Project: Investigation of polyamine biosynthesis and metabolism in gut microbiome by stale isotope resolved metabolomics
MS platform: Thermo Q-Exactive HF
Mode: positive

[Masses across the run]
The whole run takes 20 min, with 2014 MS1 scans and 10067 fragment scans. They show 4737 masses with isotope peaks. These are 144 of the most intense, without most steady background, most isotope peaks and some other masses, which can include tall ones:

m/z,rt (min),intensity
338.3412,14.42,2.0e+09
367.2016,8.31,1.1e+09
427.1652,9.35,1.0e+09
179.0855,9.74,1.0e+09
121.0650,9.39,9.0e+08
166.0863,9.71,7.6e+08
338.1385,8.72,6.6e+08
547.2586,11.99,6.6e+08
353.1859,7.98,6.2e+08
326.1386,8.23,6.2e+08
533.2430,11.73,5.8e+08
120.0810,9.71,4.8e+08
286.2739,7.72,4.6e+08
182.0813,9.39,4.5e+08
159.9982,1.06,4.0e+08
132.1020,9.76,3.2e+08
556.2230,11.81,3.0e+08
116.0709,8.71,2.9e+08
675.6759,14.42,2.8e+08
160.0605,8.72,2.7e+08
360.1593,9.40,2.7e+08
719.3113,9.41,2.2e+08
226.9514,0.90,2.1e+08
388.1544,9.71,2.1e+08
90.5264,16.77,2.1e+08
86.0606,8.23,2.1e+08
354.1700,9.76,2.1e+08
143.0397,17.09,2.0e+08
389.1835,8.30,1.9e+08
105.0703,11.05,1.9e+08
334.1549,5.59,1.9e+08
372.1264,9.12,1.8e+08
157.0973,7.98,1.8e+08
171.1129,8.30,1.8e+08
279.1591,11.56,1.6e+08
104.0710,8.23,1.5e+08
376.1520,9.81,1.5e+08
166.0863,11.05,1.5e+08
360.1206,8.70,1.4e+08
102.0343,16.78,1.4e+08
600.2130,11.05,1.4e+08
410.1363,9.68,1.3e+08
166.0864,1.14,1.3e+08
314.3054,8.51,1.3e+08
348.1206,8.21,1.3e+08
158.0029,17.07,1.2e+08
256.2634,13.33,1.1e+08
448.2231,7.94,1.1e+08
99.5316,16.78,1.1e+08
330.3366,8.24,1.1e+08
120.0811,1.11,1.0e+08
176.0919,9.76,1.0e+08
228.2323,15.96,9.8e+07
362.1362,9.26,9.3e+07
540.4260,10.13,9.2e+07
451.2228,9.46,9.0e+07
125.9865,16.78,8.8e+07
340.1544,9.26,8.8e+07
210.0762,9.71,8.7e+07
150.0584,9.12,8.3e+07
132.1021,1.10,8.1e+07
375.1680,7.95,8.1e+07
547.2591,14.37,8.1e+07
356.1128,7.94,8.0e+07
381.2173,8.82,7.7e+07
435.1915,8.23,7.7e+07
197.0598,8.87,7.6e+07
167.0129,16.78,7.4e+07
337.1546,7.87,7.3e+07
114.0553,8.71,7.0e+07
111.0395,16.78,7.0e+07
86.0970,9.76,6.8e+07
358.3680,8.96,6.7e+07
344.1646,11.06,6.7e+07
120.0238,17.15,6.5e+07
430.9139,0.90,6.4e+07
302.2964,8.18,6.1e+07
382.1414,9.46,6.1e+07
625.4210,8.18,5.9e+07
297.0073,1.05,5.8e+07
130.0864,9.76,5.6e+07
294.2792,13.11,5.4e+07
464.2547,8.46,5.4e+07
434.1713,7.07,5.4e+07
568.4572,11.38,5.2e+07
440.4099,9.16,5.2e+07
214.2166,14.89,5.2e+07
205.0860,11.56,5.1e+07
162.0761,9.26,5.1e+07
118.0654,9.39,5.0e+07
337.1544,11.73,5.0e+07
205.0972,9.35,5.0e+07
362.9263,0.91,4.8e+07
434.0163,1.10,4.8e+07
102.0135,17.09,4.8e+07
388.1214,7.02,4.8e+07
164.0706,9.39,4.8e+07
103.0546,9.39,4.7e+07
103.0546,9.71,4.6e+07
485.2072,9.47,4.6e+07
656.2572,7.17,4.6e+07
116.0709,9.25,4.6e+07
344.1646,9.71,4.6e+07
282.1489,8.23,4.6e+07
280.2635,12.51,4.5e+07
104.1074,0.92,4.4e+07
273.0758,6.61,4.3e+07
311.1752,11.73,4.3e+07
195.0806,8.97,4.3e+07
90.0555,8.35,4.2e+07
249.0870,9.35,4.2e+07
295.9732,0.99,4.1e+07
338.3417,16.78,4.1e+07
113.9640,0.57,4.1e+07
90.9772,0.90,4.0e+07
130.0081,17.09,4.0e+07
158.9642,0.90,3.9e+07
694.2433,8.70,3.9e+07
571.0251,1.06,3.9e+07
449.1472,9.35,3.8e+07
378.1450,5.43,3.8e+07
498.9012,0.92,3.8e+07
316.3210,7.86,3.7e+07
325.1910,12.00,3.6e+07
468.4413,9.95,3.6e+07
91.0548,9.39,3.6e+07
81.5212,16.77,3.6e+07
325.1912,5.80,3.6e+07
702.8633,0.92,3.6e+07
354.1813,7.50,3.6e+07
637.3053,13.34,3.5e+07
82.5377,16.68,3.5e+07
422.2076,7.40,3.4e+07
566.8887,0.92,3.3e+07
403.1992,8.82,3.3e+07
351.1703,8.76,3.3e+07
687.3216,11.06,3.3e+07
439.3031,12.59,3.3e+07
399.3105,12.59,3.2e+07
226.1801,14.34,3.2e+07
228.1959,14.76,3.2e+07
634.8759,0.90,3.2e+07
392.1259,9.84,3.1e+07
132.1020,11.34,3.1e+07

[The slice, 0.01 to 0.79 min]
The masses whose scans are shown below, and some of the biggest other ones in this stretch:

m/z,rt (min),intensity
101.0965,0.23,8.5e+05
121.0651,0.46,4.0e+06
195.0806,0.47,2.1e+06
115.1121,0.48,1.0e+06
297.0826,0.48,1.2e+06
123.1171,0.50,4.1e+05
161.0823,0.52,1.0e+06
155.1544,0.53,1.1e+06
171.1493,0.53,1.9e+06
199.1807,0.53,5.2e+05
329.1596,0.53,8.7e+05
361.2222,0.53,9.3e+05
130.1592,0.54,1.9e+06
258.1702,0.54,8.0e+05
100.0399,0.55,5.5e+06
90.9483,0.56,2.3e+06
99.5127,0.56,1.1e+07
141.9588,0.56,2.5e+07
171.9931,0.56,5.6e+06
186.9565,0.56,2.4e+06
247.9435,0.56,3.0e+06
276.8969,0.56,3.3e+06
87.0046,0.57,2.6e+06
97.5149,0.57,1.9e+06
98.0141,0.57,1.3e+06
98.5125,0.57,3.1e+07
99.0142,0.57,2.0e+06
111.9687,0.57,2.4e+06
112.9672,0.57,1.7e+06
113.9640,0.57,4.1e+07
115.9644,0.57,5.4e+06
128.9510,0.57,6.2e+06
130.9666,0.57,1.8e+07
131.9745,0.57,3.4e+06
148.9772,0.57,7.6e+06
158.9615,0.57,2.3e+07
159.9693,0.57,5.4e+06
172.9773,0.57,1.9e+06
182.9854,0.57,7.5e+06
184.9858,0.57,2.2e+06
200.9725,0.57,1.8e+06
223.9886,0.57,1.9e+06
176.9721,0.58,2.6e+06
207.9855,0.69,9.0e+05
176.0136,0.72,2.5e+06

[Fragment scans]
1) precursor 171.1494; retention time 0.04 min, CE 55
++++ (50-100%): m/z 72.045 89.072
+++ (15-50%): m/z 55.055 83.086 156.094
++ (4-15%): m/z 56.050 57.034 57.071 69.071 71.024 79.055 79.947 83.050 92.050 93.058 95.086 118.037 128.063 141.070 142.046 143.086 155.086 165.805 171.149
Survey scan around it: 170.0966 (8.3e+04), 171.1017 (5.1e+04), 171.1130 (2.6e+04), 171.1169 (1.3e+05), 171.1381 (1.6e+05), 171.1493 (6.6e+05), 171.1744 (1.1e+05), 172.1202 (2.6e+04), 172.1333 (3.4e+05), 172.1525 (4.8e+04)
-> Likely formula C9H18N2O ([M+H]+, ion C9H19N2O+). Estimated probability 0.92.
Ranked candidates for C9H18N2O [M+H]+: 3-Cyclohexyl-1,1-dimethylurea, CN(C)C(=O)NC1CCCCC1, p=0.19; not listed, p=0.81
Annotated peaks: 171.149 = C9H19N2O+ precursor; 95.086 = C7H11+; 92.050 = C6H6N+; 89.072 = C3H9N2O+; 83.086 = C6H11+; 83.050 = C5H7O+; 79.055 = C6H7+; 72.045 = C3H6NO+; 71.024 = C2H3N2O+; 69.071 = C5H9+; 57.071 = C4H9+; 57.034 = C3H5O+; 56.050 = C3H6N+; 55.055 = C4H7+

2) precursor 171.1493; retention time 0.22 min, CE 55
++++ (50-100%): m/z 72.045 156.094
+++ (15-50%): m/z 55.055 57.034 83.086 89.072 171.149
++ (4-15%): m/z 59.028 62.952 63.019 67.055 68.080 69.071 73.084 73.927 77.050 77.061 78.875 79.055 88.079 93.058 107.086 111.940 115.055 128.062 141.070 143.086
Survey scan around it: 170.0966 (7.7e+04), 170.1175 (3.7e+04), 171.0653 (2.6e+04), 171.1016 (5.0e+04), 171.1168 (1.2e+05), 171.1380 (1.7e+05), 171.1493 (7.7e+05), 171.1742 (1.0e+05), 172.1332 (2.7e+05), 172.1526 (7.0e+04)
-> Likely formula C9H18N2O ([M+H]+, ion C9H19N2O+). Estimated probability 0.91.
Ranked candidates for C9H18N2O [M+H]+: 3-Cyclohexyl-1,1-dimethylurea, CN(C)C(=O)NC1CCCCC1, p=0.32; not listed, p=0.68
Annotated peaks: 171.149 = C9H19N2O+ precursor; 107.086 = C8H11+; 89.072 = C3H9N2O+; 83.086 = C6H11+; 79.055 = C6H7+; 72.045 = C3H6NO+; 69.071 = C5H9+; 67.055 = C5H7+; 57.034 = C3H5O+; 55.055 = C4H7+

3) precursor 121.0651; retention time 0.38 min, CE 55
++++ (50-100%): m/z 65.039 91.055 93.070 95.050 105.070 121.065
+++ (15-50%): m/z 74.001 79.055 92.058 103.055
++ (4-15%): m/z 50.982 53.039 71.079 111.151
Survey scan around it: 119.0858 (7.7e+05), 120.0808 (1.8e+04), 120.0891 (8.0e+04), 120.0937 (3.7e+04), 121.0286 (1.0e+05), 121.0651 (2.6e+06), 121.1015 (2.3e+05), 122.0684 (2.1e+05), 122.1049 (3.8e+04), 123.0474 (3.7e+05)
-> The ion is C8H9O+. Estimated probability 1.00. Class: Benzene and substituted derivatives.
Annotated peaks: 121.065 = C8H9O+ precursor; 103.055 = C8H7+; 95.050 = C6H7O+; 93.070 = C7H9+; 91.055 = C7H7+; 79.055 = C6H7+; 65.039 = C5H5+; 53.039 = C4H5+

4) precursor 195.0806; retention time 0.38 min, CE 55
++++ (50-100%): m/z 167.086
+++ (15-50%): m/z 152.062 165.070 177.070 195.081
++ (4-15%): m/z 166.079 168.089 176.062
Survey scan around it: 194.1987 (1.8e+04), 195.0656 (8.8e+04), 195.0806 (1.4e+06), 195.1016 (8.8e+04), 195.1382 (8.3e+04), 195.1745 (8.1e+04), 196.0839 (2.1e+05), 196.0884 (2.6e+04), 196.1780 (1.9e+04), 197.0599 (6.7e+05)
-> The ion is C14H11O+. Estimated probability 1.00.
Annotated peaks: 195.081 = C14H11O+ precursor; 177.070 = C14H9+; 167.086 = C13H11+; 165.070 = C13H9+; 152.062 = C12H8+•

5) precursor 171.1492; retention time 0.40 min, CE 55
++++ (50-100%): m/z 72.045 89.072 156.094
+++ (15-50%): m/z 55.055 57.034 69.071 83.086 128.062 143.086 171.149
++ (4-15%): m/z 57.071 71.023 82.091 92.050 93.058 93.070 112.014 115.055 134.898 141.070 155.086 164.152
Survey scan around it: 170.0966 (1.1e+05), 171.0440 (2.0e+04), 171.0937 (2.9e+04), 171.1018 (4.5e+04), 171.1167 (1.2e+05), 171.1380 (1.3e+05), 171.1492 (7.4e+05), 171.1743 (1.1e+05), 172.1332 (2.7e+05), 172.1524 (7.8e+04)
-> Likely formula C9H18N2O ([M+H]+, ion C9H19N2O+). Estimated probability 0.95.
Ranked candidates for C9H18N2O [M+H]+: 3-Cyclohexyl-1,1-dimethylurea, CN(C)C(=O)NC1CCCCC1, p=0.40; not listed, p=0.60
Annotated peaks: 171.149 = C9H19N2O+ precursor; 93.070 = C7H9+; 93.058 = C6H7N+•; 92.050 = C6H6N+; 89.072 = C3H9N2O+; 83.086 = C6H11+; 72.045 = C3H6NO+; 69.071 = C5H9+; 57.071 = C4H9+; 57.034 = C3H5O+; 55.055 = C4H7+

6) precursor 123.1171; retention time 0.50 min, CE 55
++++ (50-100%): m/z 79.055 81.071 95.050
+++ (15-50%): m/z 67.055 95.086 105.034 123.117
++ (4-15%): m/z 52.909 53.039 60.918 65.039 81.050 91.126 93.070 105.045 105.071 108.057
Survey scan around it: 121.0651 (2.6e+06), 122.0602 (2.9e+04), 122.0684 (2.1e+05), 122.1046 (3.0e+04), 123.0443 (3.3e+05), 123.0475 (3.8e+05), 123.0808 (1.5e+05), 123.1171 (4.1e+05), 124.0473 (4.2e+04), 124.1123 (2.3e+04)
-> The ion is C9H15+. Estimated probability 0.98.
Annotated peaks: 123.117 = C9H15+ precursor; 95.086 = C7H11+; 93.070 = C7H9+; 81.071 = C6H9+; 79.055 = C6H7+; 67.055 = C5H7+; 65.039 = C5H5+; 53.039 = C4H5+

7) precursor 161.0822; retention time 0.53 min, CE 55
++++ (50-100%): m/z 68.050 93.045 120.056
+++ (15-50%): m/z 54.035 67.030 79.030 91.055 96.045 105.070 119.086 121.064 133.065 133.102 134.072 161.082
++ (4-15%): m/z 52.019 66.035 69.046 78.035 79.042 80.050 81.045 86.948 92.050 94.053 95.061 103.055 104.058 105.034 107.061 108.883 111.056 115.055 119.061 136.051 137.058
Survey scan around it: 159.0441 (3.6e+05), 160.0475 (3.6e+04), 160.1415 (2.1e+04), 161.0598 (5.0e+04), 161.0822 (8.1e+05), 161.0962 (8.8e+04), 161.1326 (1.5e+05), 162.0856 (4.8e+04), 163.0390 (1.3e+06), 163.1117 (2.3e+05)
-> The ion is C8H9N4+. Estimated probability 1.00.
Annotated peaks: 161.082 = C8H9N4+ precursor; 134.072 = C7H8N3+; 121.064 = C6H7N3+•; 120.056 = C6H6N3+; 119.061 = C7H7N2+; 107.061 = C6H7N2+; 95.061 = C5H7N2+; 93.045 = C5H5N2+; 92.050 = C6H6N+; 81.045 = C4H5N2+; 80.050 = C5H6N+; 79.042 = C5H5N+•; 79.030 = C4H3N2+; 78.035 = C5H4N+; 69.046 = C3H5N2+; 68.050 = C4H6N+; 67.030 = C3H3N2+; 66.035 = C4H4N+; 54.035 = C3H4N+; 52.019 = C3H2N+

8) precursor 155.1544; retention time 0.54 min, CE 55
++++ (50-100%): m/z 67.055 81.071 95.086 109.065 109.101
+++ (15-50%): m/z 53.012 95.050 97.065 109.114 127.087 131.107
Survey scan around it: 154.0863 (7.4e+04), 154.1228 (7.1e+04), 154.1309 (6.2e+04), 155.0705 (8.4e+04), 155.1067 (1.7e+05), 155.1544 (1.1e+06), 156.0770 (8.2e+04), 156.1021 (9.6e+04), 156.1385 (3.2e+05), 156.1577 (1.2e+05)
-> The ion is C9H19N2+. Estimated probability 0.91.
Ranked candidates for C9H18N2 [M+H]+: 3,9-diazaspiro[5.5]undecane, C1CC2(CCN1)CCNCC2, p=0.20; 1,2,3,4,4a,5,6,7,8,8a-decahydroquinolin-6-amine, NC1CCC2NCCCC2C1, p=0.07; 6-methyl-1,2,3,4,4a,5,6,7,8,8a-decahydroquinoxaline, CC1CCC2NCCNC2C1, p=0.05; not listed, p=0.68
Annotated peaks: 109.101 = C8H13+; 95.086 = C7H11+; 81.071 = C6H9+; 67.055 = C5H7+

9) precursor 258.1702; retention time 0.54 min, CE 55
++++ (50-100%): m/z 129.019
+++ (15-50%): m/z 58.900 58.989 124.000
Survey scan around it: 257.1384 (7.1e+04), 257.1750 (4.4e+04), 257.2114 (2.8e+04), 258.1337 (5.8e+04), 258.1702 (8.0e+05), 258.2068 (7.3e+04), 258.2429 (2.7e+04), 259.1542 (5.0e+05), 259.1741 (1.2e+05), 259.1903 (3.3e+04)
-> Tentative composition C13H24NO4+. Much of the strong signal is not assigned to this ion.

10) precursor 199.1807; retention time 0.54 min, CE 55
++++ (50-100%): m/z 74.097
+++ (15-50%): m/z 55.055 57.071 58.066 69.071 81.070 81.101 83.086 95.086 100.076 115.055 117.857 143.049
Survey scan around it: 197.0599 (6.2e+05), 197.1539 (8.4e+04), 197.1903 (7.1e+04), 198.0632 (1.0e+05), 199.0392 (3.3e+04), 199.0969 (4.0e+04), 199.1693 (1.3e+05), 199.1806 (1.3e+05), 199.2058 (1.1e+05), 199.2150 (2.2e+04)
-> Tentative composition C11H23N2O+. Estimated probability 0.84. The spectrum may be mixed.
Annotated peaks: 100.076 = C5H10NO+; 95.086 = C7H11+; 83.086 = C6H11+; 81.070 = C6H9+; 74.097 = C4H12N+; 69.071 = C5H9+; 58.066 = C3H8N+; 57.071 = C4H9+; 55.055 = C4H7+

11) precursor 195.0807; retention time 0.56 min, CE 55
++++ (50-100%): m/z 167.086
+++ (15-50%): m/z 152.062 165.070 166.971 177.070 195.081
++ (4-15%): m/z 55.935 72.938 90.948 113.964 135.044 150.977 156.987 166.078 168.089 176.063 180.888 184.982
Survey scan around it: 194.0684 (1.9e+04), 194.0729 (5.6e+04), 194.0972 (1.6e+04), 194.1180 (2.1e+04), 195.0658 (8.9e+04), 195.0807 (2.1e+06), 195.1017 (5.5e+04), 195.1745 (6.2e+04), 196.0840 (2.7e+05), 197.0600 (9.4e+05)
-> The ion is C14H11O+. A better scan would help confirm this. Estimated probability 0.94.
Annotated peaks: 195.081 = C14H11O+ precursor; 177.070 = C14H9+; 167.086 = C13H11+; 165.070 = C13H9+; 152.062 = C12H8+•

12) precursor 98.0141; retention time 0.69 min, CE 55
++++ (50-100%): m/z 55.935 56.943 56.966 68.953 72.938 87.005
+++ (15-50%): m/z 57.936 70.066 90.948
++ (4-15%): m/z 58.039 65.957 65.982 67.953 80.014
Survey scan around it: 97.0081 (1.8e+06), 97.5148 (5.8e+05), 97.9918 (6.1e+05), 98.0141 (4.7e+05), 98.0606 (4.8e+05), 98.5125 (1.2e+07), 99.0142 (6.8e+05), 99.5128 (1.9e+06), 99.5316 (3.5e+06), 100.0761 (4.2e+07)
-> Likely inorganic or metal-containing ion. Estimated probability 0.80. The spectrum may be mixed.

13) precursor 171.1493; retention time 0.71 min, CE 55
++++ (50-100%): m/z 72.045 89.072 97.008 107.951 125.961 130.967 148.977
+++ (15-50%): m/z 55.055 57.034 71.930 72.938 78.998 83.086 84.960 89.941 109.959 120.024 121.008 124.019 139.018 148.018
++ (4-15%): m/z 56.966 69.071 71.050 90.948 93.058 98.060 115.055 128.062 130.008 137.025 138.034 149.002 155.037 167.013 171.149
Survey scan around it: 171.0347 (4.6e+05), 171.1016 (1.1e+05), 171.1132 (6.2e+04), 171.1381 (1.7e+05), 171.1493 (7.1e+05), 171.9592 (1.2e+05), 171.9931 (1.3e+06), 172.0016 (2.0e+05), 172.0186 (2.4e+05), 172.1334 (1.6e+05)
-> [M+H]+ of C9H18N2O; a weak lead is 3-Cyclohexyl-1,1-dimethylurea, CN(C)C(=O)NC1CCCCC1 or something close to it. Much of the strong signal is not assigned to this ion. The spectrum may be mixed.

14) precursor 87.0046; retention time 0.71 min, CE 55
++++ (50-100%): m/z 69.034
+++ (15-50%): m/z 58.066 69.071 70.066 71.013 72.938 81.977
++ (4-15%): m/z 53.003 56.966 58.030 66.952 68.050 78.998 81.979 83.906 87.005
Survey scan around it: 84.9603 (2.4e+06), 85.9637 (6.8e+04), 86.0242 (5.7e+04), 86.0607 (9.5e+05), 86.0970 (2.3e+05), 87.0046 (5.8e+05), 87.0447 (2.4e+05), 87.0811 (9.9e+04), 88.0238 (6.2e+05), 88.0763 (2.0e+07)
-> No confident formula. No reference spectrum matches.

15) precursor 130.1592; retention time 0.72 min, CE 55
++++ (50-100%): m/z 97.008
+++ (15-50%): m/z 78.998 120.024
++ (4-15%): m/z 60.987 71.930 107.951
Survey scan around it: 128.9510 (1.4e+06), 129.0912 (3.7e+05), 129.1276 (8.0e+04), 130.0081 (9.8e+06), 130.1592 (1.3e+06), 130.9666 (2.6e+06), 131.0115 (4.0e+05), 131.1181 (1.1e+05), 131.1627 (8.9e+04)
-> Tentative composition C8H20N+. Much of the strong signal is not assigned to this ion. The spectrum may be mixed.

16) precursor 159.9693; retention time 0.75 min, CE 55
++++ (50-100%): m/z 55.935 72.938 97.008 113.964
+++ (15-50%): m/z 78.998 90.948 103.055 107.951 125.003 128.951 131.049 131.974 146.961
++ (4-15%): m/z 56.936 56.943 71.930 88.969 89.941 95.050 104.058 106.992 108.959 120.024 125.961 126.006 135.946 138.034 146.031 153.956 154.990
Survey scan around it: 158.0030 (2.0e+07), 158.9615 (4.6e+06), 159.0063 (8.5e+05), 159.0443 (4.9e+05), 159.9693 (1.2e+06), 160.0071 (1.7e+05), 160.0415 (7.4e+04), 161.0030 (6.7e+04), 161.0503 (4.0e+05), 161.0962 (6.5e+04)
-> Precursor loses CO to 131.974, CH2O2 to 113.964. No confident formula. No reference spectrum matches.

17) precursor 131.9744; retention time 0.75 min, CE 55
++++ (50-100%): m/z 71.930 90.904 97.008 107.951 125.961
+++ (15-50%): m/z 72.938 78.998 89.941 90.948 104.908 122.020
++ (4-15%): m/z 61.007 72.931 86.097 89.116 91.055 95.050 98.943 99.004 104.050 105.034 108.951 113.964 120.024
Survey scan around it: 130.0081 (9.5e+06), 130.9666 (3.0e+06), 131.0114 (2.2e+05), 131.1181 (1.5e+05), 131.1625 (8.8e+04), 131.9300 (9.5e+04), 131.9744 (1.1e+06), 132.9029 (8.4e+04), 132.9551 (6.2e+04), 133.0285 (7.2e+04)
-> Likely inorganic or metal-containing ion. A better scan would help confirm this. Estimated probability 0.78.

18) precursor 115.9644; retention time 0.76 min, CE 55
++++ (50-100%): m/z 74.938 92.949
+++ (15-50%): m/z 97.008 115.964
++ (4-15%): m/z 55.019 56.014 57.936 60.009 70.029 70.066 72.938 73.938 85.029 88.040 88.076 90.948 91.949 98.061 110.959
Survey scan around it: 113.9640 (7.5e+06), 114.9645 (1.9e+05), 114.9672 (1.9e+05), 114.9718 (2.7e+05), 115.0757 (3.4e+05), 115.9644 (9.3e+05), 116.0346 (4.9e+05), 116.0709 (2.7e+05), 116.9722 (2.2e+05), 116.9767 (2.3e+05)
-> No confident formula. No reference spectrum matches.

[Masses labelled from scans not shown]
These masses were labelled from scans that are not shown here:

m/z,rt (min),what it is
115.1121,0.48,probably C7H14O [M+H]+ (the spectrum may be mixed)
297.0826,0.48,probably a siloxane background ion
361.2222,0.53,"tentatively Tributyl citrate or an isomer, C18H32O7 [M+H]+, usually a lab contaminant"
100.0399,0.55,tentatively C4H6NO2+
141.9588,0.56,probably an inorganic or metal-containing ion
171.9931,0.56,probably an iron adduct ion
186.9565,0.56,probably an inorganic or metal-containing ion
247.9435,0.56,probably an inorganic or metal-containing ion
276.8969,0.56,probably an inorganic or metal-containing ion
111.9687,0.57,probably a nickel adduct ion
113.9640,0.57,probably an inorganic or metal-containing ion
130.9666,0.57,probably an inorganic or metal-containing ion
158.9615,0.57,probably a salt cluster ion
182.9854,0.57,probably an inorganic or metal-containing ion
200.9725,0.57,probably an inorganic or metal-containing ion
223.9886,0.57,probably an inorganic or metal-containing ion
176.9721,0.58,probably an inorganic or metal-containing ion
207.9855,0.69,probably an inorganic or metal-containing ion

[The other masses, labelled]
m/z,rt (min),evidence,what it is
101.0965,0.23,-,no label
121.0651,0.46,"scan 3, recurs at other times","C8H9O+ (perhaps background, or a peak's tail)"
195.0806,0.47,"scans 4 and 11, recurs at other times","C14H11O+ (perhaps background, or a peak's tail)"
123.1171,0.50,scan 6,C9H15+
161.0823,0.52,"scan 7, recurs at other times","C8H9N4+ (perhaps background, or a peak's tail)"
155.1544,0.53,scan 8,C9H19N2+
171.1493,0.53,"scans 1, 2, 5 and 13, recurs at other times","tentatively 3-Cyclohexyl-1,1-dimethylurea or an isomer, C9H18N2O [M+H]+ (the spectrum may be mixed) (perhaps background, or a peak's tail)"
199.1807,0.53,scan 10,tentatively C11H23N2O+ (the spectrum may be mixed)
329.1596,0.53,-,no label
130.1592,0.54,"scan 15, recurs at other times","tentatively C8H20N+ (the spectrum may be mixed) (perhaps background, or a peak's tail)"
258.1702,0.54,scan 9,tentatively C13H24NO4+ (the spectrum may be mixed)
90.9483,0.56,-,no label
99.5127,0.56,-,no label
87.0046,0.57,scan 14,no label
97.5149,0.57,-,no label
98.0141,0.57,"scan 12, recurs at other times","probably an inorganic or metal-containing ion (perhaps background, or a peak's tail)"
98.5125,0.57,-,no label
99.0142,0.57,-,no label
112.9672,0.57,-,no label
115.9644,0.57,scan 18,no label
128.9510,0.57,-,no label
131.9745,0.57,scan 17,probably an inorganic or metal-containing ion
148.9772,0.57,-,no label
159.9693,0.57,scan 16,no label
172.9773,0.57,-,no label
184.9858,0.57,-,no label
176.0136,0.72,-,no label